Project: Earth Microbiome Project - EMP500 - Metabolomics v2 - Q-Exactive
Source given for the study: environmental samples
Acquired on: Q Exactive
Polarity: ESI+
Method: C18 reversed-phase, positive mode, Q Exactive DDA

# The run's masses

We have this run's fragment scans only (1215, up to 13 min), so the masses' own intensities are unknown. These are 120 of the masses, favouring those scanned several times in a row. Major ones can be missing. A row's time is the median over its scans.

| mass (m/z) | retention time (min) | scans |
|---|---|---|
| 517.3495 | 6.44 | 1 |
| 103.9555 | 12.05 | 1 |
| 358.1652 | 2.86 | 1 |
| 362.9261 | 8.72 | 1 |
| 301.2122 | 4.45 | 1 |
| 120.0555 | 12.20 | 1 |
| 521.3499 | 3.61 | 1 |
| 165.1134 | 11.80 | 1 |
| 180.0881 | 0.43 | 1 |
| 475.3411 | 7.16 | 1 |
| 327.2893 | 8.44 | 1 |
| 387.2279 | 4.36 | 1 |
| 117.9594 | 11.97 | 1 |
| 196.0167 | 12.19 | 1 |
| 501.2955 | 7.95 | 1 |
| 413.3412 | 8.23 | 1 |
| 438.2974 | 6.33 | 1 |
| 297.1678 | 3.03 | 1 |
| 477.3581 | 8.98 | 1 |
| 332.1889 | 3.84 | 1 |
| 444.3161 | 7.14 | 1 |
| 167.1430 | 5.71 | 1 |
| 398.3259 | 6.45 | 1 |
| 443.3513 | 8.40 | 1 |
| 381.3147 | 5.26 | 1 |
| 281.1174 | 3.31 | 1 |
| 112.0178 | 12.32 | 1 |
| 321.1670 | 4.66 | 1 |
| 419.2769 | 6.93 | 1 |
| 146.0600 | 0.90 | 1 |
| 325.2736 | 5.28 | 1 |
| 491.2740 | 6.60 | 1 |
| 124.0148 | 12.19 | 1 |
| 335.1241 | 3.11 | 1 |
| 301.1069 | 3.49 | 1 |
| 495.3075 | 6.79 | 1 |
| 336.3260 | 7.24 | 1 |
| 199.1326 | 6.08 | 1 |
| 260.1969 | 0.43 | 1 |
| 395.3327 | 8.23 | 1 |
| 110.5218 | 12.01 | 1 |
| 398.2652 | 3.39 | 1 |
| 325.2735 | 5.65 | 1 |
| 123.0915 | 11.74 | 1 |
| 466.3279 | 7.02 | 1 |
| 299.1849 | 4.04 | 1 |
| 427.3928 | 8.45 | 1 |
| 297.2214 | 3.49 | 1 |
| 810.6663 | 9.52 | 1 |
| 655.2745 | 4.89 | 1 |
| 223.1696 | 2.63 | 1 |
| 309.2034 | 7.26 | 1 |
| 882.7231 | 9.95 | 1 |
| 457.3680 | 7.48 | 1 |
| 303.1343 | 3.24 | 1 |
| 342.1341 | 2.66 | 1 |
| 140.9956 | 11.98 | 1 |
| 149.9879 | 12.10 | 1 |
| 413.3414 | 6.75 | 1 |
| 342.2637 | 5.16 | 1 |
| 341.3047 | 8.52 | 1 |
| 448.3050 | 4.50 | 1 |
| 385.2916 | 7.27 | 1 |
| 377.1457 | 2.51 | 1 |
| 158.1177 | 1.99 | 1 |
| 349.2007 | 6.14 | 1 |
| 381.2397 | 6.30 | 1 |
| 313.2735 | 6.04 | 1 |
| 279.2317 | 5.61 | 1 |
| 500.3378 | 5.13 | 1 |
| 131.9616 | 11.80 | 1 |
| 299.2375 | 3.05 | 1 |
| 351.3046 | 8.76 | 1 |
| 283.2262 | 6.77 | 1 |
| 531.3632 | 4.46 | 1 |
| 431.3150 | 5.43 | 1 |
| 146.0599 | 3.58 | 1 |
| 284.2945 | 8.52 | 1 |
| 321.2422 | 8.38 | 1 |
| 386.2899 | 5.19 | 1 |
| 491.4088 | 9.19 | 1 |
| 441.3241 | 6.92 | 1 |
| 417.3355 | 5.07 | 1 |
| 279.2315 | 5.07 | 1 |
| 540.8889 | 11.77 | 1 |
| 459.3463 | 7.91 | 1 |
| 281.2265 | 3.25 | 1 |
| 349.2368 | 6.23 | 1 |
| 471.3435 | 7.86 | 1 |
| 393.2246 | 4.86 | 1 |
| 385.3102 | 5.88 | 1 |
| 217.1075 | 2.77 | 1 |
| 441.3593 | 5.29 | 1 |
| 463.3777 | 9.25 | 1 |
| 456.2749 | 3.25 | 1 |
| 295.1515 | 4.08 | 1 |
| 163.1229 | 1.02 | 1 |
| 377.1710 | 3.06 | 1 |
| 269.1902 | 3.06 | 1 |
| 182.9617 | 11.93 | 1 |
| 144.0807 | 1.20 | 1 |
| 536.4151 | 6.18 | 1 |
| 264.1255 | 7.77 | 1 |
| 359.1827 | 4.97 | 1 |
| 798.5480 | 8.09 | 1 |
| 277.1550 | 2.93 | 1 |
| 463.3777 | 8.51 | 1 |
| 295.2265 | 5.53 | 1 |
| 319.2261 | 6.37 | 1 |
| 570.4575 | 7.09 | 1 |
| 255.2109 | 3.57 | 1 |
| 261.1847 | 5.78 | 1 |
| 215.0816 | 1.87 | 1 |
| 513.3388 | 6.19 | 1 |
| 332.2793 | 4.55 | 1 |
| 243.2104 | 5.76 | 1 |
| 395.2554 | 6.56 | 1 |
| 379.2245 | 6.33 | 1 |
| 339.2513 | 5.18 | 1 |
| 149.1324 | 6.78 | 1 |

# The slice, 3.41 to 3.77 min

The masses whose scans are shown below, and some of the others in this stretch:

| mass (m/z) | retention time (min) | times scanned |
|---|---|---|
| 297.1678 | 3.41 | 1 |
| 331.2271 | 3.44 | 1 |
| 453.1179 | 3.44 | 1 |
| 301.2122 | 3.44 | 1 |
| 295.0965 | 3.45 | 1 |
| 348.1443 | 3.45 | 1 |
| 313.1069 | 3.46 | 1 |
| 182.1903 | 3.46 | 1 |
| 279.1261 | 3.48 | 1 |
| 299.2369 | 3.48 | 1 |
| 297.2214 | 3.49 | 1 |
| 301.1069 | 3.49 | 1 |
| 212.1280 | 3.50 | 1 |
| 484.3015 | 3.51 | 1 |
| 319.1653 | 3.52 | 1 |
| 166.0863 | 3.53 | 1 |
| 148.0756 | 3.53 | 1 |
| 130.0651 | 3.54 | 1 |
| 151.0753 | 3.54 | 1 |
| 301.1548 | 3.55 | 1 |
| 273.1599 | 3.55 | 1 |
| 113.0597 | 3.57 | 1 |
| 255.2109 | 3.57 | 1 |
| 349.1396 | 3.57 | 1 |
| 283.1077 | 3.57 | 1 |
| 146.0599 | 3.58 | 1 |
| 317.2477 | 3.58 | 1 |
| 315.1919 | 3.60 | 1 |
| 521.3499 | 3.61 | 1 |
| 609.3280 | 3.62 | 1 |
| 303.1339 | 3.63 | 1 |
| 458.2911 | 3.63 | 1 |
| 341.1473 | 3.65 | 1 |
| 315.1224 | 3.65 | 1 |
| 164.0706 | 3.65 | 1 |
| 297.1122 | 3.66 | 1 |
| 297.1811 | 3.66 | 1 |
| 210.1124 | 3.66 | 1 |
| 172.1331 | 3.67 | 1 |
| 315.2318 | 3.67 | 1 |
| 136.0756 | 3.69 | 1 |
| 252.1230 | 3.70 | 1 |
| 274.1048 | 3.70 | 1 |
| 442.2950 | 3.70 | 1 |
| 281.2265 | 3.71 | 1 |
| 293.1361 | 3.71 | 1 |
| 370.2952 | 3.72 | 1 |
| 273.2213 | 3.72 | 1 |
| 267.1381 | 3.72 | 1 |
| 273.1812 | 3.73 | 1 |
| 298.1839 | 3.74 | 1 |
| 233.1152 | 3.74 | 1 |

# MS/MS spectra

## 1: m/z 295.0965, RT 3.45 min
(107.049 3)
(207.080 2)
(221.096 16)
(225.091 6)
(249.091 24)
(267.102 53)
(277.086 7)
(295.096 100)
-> The ion is C18H15O4+. Estimated probability 1.00.
Annotated peaks:
295.096 = C18H15O4+ precursor
277.086 = C18H13O3+ (H2O lost)
267.102 = C17H15O3+ (CO lost)
249.091 = C17H13O2+ (CH2O2 lost)
225.091 = C15H13O2+ (C3H2O2 lost)
221.096 = C16H13O+ (C2H2O3 lost)
207.080 = C15H11O+ (C3H4O3 lost)
107.049 = C7H7O+ (C11H8O3 lost)

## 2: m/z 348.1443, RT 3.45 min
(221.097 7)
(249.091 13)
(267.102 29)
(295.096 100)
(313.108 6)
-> Ion C18H22NO6+, likely [M+NH4]+ of C18H18O6; structure open. Estimated probability 0.97.
Chance of each structure for C18H18O6 [M+NH4]+:
O=C(O)CCc1ccc(O)c(-c2cc(CCC(=O)O)ccc2O)c1: 0.09
2,2-bis(3-hydroxyphenyl)hexanedioic acid, O=C(O)CCCC(C(=O)O)(c1cccc(O)c1)c1cccc(O)c1: 0.04
O=C(O)CCc1cccc(O)c1-c1c(O)cccc1CCC(=O)O (in silico): 0.03
something else: 0.84
Annotated peaks:
313.108 = C18H17O5+ (H2O + NH3 lost)
295.096 = C18H15O4+ (2 H2O + NH3 lost)
267.102 = C17H15O3+
249.091 = C17H13O2+
221.097 = C16H13O+

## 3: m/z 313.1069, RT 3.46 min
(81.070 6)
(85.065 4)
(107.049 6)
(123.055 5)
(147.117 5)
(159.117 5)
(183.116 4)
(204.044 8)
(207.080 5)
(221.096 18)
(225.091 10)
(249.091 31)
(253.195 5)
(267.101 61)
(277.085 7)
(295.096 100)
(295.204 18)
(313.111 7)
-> Comes out with scan 2, and together they fit one molecule, C18H18O6, as [M+NH4]+ there and [M+H-H2O]+ here. That would make the ion C18H17O5+.
Annotated peaks:
295.096 = C18H15O4+ (H2O lost)
277.085 = C18H13O3+ (2 H2O lost)
267.101 = C17H15O3+ (CH2O2 lost)
249.091 = C17H13O2+ (CH2O2 + H2O lost)
225.091 = C15H13O2+ (C3H4O3 lost)
221.096 = C16H13O+ (C2H4O4 lost)
207.080 = C15H11O+ (C3H6O4 lost)
183.116 = C14H15+ (C4H2O5 lost)
107.049 = C7H7O+
85.065 = C5H9O+
81.070 = C6H9+

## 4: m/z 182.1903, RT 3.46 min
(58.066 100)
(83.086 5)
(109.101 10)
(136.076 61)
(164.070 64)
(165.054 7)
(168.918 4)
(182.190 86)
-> Tentatively Dicyclohexylamine, C1CCC(NC2CCCCC2)CC1 or a related isomer (C12H23N, [M+H]+).

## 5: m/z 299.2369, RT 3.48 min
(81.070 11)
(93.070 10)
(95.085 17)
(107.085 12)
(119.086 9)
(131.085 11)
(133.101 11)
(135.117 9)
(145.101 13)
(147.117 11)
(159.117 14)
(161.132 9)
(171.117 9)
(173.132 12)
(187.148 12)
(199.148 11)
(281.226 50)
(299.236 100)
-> The ion is C21H31O+. Estimated probability 1.00. Likely class: Steroids and steroid derivatives.
Chance of each structure for C21H32O2 [M+H-H2O]+:
5beta-pregnan-3,20-dione, CC(=O)C1CCC2C3CCC4CC(=O)CCC4(C)C3CCC12C: 0.29
C=C1CCC2C3CCC4CC(C)(O)CCC4(C=O)C3CCC12C: 0.04
something else: 0.67
Annotated peaks:
299.236 = C21H31O+ precursor
281.226 = C21H29+ (H2O lost)
199.148 = C15H19+ (C6H12O lost)
187.148 = C14H19+ (C7H12O lost)
173.132 = C13H17+ (C8H14O lost)
171.117 = C13H15+ (C8H16O lost)
161.132 = C12H17+ (C9H14O lost)
159.117 = C12H15+ (C9H16O lost)
147.117 = C11H15+ (C10H16O lost)
145.101 = C11H13+ (C10H18O lost)
135.117 = C10H15+ (C11H16O lost)
133.101 = C10H13+ (C11H18O lost)
131.085 = C10H11+ (C11H20O lost)
119.086 = C9H11+ (C12H20O lost)
107.085 = C8H11+ (C13H20O lost)
95.085 = C7H11+
93.070 = C7H9+
81.070 = C6H9+

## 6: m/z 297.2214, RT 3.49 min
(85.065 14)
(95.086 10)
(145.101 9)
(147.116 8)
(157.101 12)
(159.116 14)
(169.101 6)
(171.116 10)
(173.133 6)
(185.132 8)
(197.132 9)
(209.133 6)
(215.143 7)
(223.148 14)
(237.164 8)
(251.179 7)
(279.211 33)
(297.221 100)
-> The ion is C21H29O+. Estimated probability 0.96.
Annotated peaks:
297.221 = C21H29O+ precursor
279.211 = C21H27+ (H2O lost)
251.179 = C19H23+ (C2H6O lost)
237.164 = C18H21+ (C3H8O lost)
223.148 = C17H19+ (C4H10O lost)
215.143 = C15H19O+ (C6H10 lost)
209.133 = C16H17+ (C5H12O lost)
197.132 = C15H17+ (C6H12O lost)
185.132 = C14H17+ (C7H12O lost)
173.133 = C13H17+ (C8H12O lost)
171.116 = C13H15+ (C8H14O lost)
169.101 = C13H13+ (C8H16O lost)
159.116 = C12H15+ (C9H14O lost)
157.101 = C12H13+ (C9H16O lost)
147.116 = C11H15+ (C10H14O lost)
145.101 = C11H13+ (C10H16O lost)
95.086 = C7H11+
85.065 = C5H9O+

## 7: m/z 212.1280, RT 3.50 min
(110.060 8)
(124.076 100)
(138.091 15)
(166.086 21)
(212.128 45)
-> The ion is C11H18NO3+. Estimated probability 1.00.
Annotated peaks:
212.128 = C11H18NO3+ precursor
166.086 = C9H12NO2+ (C2H6O lost)
138.091 = C8H12NO+ (C3H6O2 lost)
124.076 = C7H10NO+ (C4H8O2 lost)
110.060 = C6H8NO+ (C5H10O2 lost)

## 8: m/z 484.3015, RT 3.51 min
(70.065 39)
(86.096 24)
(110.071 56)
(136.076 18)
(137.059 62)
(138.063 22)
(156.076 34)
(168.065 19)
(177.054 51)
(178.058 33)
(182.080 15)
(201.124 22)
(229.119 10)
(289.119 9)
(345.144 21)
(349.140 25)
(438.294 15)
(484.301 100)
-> Ion C24H42N3O7+, likely [M+H]+ of C24H41N3O7; structure open. Estimated probability 0.75. Likely class: Carboxylic acids and derivatives. A better scan would help confirm this.
Annotated peaks:
484.301 = C24H42N3O7+ precursor
201.124 = C9H17N2O3+
182.080 = C9H12NO3+
177.054 = C10H9O3+
168.065 = C8H10NO3+
156.076 = C6H10N3O2+
137.059 = C8H9O2+
136.076 = C8H10NO+
110.071 = C5H8N3+
86.096 = C5H12N+
70.065 = C4H8N+

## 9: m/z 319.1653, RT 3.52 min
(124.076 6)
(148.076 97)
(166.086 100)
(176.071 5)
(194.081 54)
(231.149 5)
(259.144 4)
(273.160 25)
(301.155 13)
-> Ion C17H23N2O4+, likely [M+H]+ of C17H22N2O4; structure open. Estimated probability 0.95.
Annotated peaks:
301.155 = C17H21N2O3+ (H2O lost)
273.160 = C16H21N2O2+ (CH2O2 lost)
259.144 = C15H19N2O2+ (C2H4O2 lost)
231.149 = C14H19N2O+ (C3H4O3 lost)
194.081 = C10H12NO3+ (C7H11NO lost)
176.071 = C10H10NO2+ (C7H13NO2 lost)
166.086 = C9H12NO2+ (C8H11NO2 lost)
148.076 = C9H10NO+ (C8H13NO3 lost)
124.076 = C7H10NO+ (C10H13NO3 lost)

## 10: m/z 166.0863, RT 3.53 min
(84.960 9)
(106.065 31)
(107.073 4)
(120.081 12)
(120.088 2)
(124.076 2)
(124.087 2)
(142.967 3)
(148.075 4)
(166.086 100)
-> The ion is C9H12NO2+. Estimated probability 1.00.
Annotated peaks:
166.086 = C9H12NO2+ precursor
148.075 = C9H10NO+ (H2O lost)
124.076 = C7H10NO+ (C2H2O lost)
120.081 = C8H10N+ (CH2O2 lost)
107.073 = C7H9N+•
106.065 = C7H8N+ (C2H4O2 lost)

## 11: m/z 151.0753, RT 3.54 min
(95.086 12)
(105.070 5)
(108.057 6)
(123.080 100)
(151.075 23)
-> The ion is C9H11O2+. Estimated probability 1.00.
Annotated peaks:
151.075 = C9H11O2+ precursor
123.080 = C8H11O+ (CO lost)
105.070 = C8H9+ (CH2O2 lost)
95.086 = C7H11+ (C2O2 lost)

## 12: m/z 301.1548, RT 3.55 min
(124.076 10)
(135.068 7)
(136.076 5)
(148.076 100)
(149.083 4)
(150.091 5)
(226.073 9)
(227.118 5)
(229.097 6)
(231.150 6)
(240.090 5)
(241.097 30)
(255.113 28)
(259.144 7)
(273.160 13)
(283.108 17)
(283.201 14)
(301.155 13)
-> The ion is C17H21N2O3+. Estimated probability 1.00.
Annotated peaks:
301.155 = C17H21N2O3+ precursor
273.160 = C16H21N2O2+ (CO lost)
259.144 = C15H19N2O2+ (C2H2O lost)
255.113 = C15H15N2O2+ (C2H6O lost)
241.097 = C14H13N2O2+ (C3H8O lost)
231.150 = C14H19N2O+ (C3H2O2 lost)
229.097 = C13H13N2O2+ (C4H8O lost)
227.118 = C14H15N2O+ (C3H6O2 lost)
150.091 = C9H12NO+ (C8H9NO2 lost)
148.076 = C9H10NO+ (C8H11NO2 lost)
136.076 = C8H10NO+ (C9H11NO2 lost)
124.076 = C7H10NO+ (C10H11NO2 lost)

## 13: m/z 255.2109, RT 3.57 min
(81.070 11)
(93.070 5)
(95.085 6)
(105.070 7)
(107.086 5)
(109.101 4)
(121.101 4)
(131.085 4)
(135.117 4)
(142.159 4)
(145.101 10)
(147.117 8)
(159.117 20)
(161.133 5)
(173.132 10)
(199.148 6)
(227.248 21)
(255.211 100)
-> The ion is C19H27+. Estimated probability 1.00. Likely class: Steroids and steroid derivatives.
Annotated peaks:
255.211 = C19H27+ precursor
199.148 = C15H19+ (C4H8 lost)
173.132 = C13H17+ (C6H10 lost)
161.133 = C12H17+ (C7H10 lost)
159.117 = C12H15+ (C7H12 lost)
147.117 = C11H15+ (C8H12 lost)
145.101 = C11H13+ (C8H14 lost)
135.117 = C10H15+ (C9H12 lost)
131.085 = C10H11+ (C9H16 lost)
121.101 = C9H13+ (C10H14 lost)
109.101 = C8H13+ (C11H14 lost)
107.086 = C8H11+ (C11H16 lost)
105.070 = C8H9+ (C11H18 lost)
95.085 = C7H11+ (C12H16 lost)
93.070 = C7H9+ (C12H18 lost)
81.070 = C6H9+ (C13H18 lost)

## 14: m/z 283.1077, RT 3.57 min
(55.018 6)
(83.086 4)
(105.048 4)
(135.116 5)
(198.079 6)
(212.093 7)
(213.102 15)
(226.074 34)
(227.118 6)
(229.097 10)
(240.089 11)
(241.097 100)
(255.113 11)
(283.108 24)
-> Best ion formula, uncertain: C16H15N2O3+. This ion alone may not settle the call. Estimated probability 0.75.
Annotated peaks:
283.108 = C16H15N2O3+ precursor
255.113 = C15H15N2O2+ (CO lost)
241.097 = C14H13N2O2+ (C2H2O lost)
240.089 = C14H12N2O2+•
229.097 = C13H13N2O2+ (C3H2O lost)
227.118 = C14H15N2O+ (C2O2 lost)
226.074 = C13H10N2O2+•
213.102 = C13H13N2O+ (C3H2O2 lost)
55.018 = C3H3O+

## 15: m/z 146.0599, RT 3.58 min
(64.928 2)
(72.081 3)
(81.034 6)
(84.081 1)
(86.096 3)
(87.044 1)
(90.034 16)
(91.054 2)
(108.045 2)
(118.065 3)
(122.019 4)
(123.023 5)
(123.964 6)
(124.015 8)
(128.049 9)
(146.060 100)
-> The ion is C9H8NO+. Estimated probability 0.97.
Annotated peaks:
146.060 = C9H8NO+ precursor
128.049 = C9H6N+ (H2O lost)
118.065 = C8H8N+ (CO lost)
108.045 = C6H6NO+ (C3H2 lost)
91.054 = C7H7+ (C2HNO lost)
90.034 = C6H4N+ (C3H4O lost)
81.034 = C5H5O+ (C4H3N lost)

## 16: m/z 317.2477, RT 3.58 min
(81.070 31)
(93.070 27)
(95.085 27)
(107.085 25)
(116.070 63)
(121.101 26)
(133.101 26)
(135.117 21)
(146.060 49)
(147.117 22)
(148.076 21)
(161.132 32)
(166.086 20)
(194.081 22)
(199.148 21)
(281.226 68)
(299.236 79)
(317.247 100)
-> The ion is C21H33O2+. Estimated probability 1.00.
Chance of each structure for C21H32O2 [M+H]+:
5beta-pregnan-3,20-dione, CC(=O)C1CCC2C3CCC4CC(=O)CCC4(C)C3CCC12C: 0.11
pregnenolone, CC(=O)C1CCC2C3CC=C4CC(O)CCC4(C)C3CCC12C: 0.05
something else: 0.84
Annotated peaks:
317.247 = C21H33O2+ precursor
299.236 = C21H31O+ (H2O lost)
281.226 = C21H29+ (2 H2O lost)
199.148 = C15H19+ (C6H14O2 lost)
161.132 = C12H17+ (C9H16O2 lost)
147.117 = C11H15+ (C10H18O2 lost)
135.117 = C10H15+ (C11H18O2 lost)
133.101 = C10H13+ (C11H20O2 lost)
121.101 = C9H13+ (C12H20O2 lost)
107.085 = C8H11+
95.085 = C7H11+
93.070 = C7H9+
81.070 = C6H9+

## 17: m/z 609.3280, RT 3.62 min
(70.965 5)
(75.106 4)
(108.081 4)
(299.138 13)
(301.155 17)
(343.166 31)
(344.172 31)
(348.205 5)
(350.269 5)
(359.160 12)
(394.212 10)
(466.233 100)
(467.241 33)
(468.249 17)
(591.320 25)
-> Ion C33H45N4O7+, likely [M+H]+ of C33H44N4O7; structure open. Estimated probability 0.99. Likely class: Tetrapyrroles and derivatives.
Annotated peaks:
468.249 = C26H34N3O5+ (C7H11NO2 lost)
466.233 = C26H32N3O5+ (C7H13NO2 lost)
394.212 = C23H28N3O3+
359.160 = C19H23N2O5+
350.269 = C21H36NO3+
344.172 = C19H24N2O4+•
343.166 = C19H23N2O4+
301.155 = C17H21N2O3+
299.138 = C17H19N2O3+
108.081 = C7H10N+

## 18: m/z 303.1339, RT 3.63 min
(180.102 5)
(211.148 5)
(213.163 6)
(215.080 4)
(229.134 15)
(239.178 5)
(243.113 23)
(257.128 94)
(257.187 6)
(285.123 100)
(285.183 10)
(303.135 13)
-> Ion C16H19N2O4+, likely [M+H]+ of C16H18N2O4; structure open. Estimated probability 0.95.
Annotated peaks:
303.135 = C16H19N2O4+ precursor
285.123 = C16H17N2O3+ (H2O lost)
257.128 = C15H17N2O2+ (CH2O2 lost)
243.113 = C14H15N2O2+ (C2H4O2 lost)
229.134 = C14H17N2O+ (C2H2O3 lost)
215.080 = C12H11N2O2+ (C4H8O2 lost)
180.102 = C10H14NO2+ (C6H5NO2 lost)

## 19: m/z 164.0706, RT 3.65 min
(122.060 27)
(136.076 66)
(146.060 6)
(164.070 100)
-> The ion is C9H10NO2+. Estimated probability 0.99.
Annotated peaks:
164.070 = C9H10NO2+ precursor
146.060 = C9H8NO+ (H2O lost)
136.076 = C8H10NO+ (CO lost)
122.060 = C7H8NO+ (C2H2O lost)

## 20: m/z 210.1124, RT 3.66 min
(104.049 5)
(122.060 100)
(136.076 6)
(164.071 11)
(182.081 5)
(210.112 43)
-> The ion is C11H16NO3+. Estimated probability 1.00.
Annotated peaks:
210.112 = C11H16NO3+ precursor
182.081 = C9H12NO3+ (C2H4 lost)
164.071 = C9H10NO2+ (C2H6O lost)
136.076 = C8H10NO+ (C3H6O2 lost)
122.060 = C7H8NO+ (C4H8O2 lost)
104.049 = C7H6N+ (C4H10O3 lost)

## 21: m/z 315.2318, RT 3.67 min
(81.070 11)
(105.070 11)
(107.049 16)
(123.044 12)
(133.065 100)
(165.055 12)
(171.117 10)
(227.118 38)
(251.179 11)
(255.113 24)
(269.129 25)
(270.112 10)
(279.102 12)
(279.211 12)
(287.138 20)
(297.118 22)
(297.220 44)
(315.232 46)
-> The ion is C21H31O2+. Estimated probability 1.00. Likely class: Steroids and steroid derivatives.
Chance of each structure:
Alfaxalone, CC(=O)C1CCC2C3CCC4CC(O)CCC4(C)C3C(=O)CC12C as [M+H-H2O]+: 0.27
16-Dehydropregnenolone, CC(=O)C1=CCC2C3CC=C4CC(O)CCC4(C)C3CCC12C as [M+H]+: 0.12
17alpha-hydroxypregnenolone, CC(=O)C1(O)CCC2C3CC=C4CC(O)CCC4(C)C3CCC21C as [M+H-H2O]+: 0.12
21-Hydroxypregnenolone, CC12CCC(O)CC1=CCC1C2CCC2(C)C(C(=O)CO)CCC12 as [M+H-H2O]+: 0.11
CC(=O)C1=CCC2C3CC(O)C4CC(O)CCC4(C)C3CCC12C as [M+H-H2O]+: 0.05
something else: 0.33
Annotated peaks:
315.232 = C21H31O2+ precursor
297.220 = C21H29O+ (H2O lost)
279.211 = C21H27+ (2 H2O lost)
251.179 = C19H23+
171.117 = C13H15+ (C8H16O2 lost)
133.065 = C9H9O+ (C12H22O lost)
123.044 = C7H7O2+ (C14H24 lost)
107.049 = C7H7O+
105.070 = C8H9+
81.070 = C6H9+

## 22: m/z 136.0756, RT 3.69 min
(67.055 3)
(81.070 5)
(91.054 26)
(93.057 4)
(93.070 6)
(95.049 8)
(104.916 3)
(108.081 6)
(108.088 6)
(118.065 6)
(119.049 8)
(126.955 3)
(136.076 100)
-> The ion is C8H10NO+. Estimated probability 0.99.
Annotated peaks:
136.076 = C8H10NO+ precursor
119.049 = C8H7O+ (NH3 lost)
118.065 = C8H8N+ (H2O lost)
108.081 = C7H10N+ (CO lost)
95.049 = C6H7O+ (C2H3N lost)
93.070 = C7H9+ (HNCO lost)
91.054 = C7H7+ (CH3NO lost)
81.070 = C6H9+ (C2HNO lost)
67.055 = C5H7+ (C3H3NO lost)

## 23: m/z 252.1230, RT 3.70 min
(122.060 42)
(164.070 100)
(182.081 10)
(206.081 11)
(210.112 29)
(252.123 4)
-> The ion is C13H18NO4+. Estimated probability 1.00.
Annotated peaks:
252.123 = C13H18NO4+ precursor
210.112 = C11H16NO3+ (C2H2O lost)
206.081 = C11H12NO3+ (C2H6O lost)
182.081 = C9H12NO3+ (C4H6O lost)
164.070 = C9H10NO2+ (C4H8O2 lost)
122.060 = C7H8NO+ (C6H10O3 lost)

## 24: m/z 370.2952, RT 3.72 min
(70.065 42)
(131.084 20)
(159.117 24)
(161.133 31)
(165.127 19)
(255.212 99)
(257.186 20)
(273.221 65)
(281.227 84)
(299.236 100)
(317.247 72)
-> The ion is C21H40NO4+. Estimated probability 1.00. Likely class: Steroids and steroid derivatives.
Annotated peaks:
317.247 = C21H33O2+ (2 H2O + NH3 lost)
299.236 = C21H31O+
281.227 = C21H29+
273.221 = C19H29O+
165.127 = C11H17O+
161.133 = C12H17+
159.117 = C12H15+

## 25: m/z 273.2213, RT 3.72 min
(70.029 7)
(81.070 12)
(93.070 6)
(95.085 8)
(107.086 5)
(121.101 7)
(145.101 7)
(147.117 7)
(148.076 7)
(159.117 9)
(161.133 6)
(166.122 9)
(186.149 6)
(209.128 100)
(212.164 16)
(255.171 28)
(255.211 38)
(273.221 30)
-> The ion is C19H29O+. Some main peaks are unassigned, so the spectrum may be mixed.

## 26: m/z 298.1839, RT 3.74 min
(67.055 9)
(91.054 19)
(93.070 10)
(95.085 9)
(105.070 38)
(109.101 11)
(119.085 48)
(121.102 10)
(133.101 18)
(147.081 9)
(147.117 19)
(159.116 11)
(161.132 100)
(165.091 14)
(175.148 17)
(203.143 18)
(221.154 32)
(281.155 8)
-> Tentative formulas, best first: C16H28NO2S+ 0.62. The first would be C16H27NO2S as [M+H]+. Under C16H28NO2S+: fragment formulas: 221.154 C14H21O2+, 203.143 C14H19O+, 175.148 C13H19+, 165.091 C10H13O2+, 161.132 C12H17+, 159.116 C12H15+, 147.117 C11H15+, 147.081 C10H11O+, 133.101 C10H13+, 121.102 C9H13+, 119.085 C9H11+, 109.101 C8H13+, 105.070 C8H9+, 95.085 C7H11+, 93.070 C7H9+, 91.054 C7H7+, 67.055 C5H7+.

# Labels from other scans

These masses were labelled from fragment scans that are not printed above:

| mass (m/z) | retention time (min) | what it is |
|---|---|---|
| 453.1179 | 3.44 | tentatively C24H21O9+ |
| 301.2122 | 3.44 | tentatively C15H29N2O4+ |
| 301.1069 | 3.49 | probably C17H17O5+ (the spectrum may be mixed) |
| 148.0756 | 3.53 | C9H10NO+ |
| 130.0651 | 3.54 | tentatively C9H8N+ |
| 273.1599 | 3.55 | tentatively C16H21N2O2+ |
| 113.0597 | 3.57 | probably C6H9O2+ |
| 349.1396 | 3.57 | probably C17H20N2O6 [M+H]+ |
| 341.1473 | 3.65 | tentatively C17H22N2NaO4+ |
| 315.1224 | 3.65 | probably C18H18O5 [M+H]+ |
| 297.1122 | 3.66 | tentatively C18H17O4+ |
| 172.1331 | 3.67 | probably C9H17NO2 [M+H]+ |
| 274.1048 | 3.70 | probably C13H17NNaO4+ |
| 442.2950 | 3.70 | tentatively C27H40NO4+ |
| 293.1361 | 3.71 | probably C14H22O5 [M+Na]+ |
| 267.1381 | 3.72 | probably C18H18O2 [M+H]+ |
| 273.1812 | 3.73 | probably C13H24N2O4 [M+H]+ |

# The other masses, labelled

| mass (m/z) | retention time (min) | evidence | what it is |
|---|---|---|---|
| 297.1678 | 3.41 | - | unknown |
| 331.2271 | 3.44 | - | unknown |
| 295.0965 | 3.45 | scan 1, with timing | probably [M+H-2H2O]+ of the molecule that gives 348.1443 (C18H18O6) |
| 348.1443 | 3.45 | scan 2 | probably C18H18O6 [M+NH4]+ |
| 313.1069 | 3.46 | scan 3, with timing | probably [M+H-H2O]+ of the molecule that gives 348.1443 (C18H18O6) |
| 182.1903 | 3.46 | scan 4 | tentatively Dicyclohexylamine or an isomer, C12H23N [M+H]+, usually a lab contaminant |
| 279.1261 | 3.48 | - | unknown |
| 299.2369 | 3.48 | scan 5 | C21H31O+ |
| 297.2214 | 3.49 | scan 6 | C21H29O+ |
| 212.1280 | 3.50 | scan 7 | C11H18NO3+ |
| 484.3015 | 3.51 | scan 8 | probably C24H41N3O7 [M+H]+ |
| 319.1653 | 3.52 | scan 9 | probably C17H22N2O4 [M+H]+ |
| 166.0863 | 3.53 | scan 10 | C9H12NO2+ |
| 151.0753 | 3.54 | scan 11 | C9H11O2+ |
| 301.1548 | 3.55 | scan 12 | C17H21N2O3+ |
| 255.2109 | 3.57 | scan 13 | C19H27+ |
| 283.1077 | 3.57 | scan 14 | tentatively C16H15N2O3+ |
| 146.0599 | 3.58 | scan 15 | C9H8NO+ |
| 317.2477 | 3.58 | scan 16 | C21H33O2+ |
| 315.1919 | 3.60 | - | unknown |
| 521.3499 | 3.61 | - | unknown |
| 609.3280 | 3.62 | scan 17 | probably C33H44N4O7 [M+H]+ |
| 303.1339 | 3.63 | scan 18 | probably C16H18N2O4 [M+H]+ |
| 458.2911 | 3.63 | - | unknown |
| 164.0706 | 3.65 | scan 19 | C9H10NO2+ |
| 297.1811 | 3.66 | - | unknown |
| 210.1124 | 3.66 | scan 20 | C11H16NO3+ |
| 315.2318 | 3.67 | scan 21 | C21H31O2+ |
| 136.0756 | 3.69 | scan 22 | C8H10NO+ |
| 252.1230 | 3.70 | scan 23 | C13H18NO4+ |
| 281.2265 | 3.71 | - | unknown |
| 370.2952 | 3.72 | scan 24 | C21H40NO4+ |
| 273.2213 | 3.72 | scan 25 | probably C19H29O+ (the spectrum may be mixed) |
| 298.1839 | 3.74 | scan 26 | unknown |
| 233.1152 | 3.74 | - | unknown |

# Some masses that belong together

- At 3.45 min, 3 masses probably come from one molecule, C18H18O6: 348.1443 [M+NH4]+, 313.1069 [M+H-H2O]+ and 295.0965 [M+H-2H2O]+.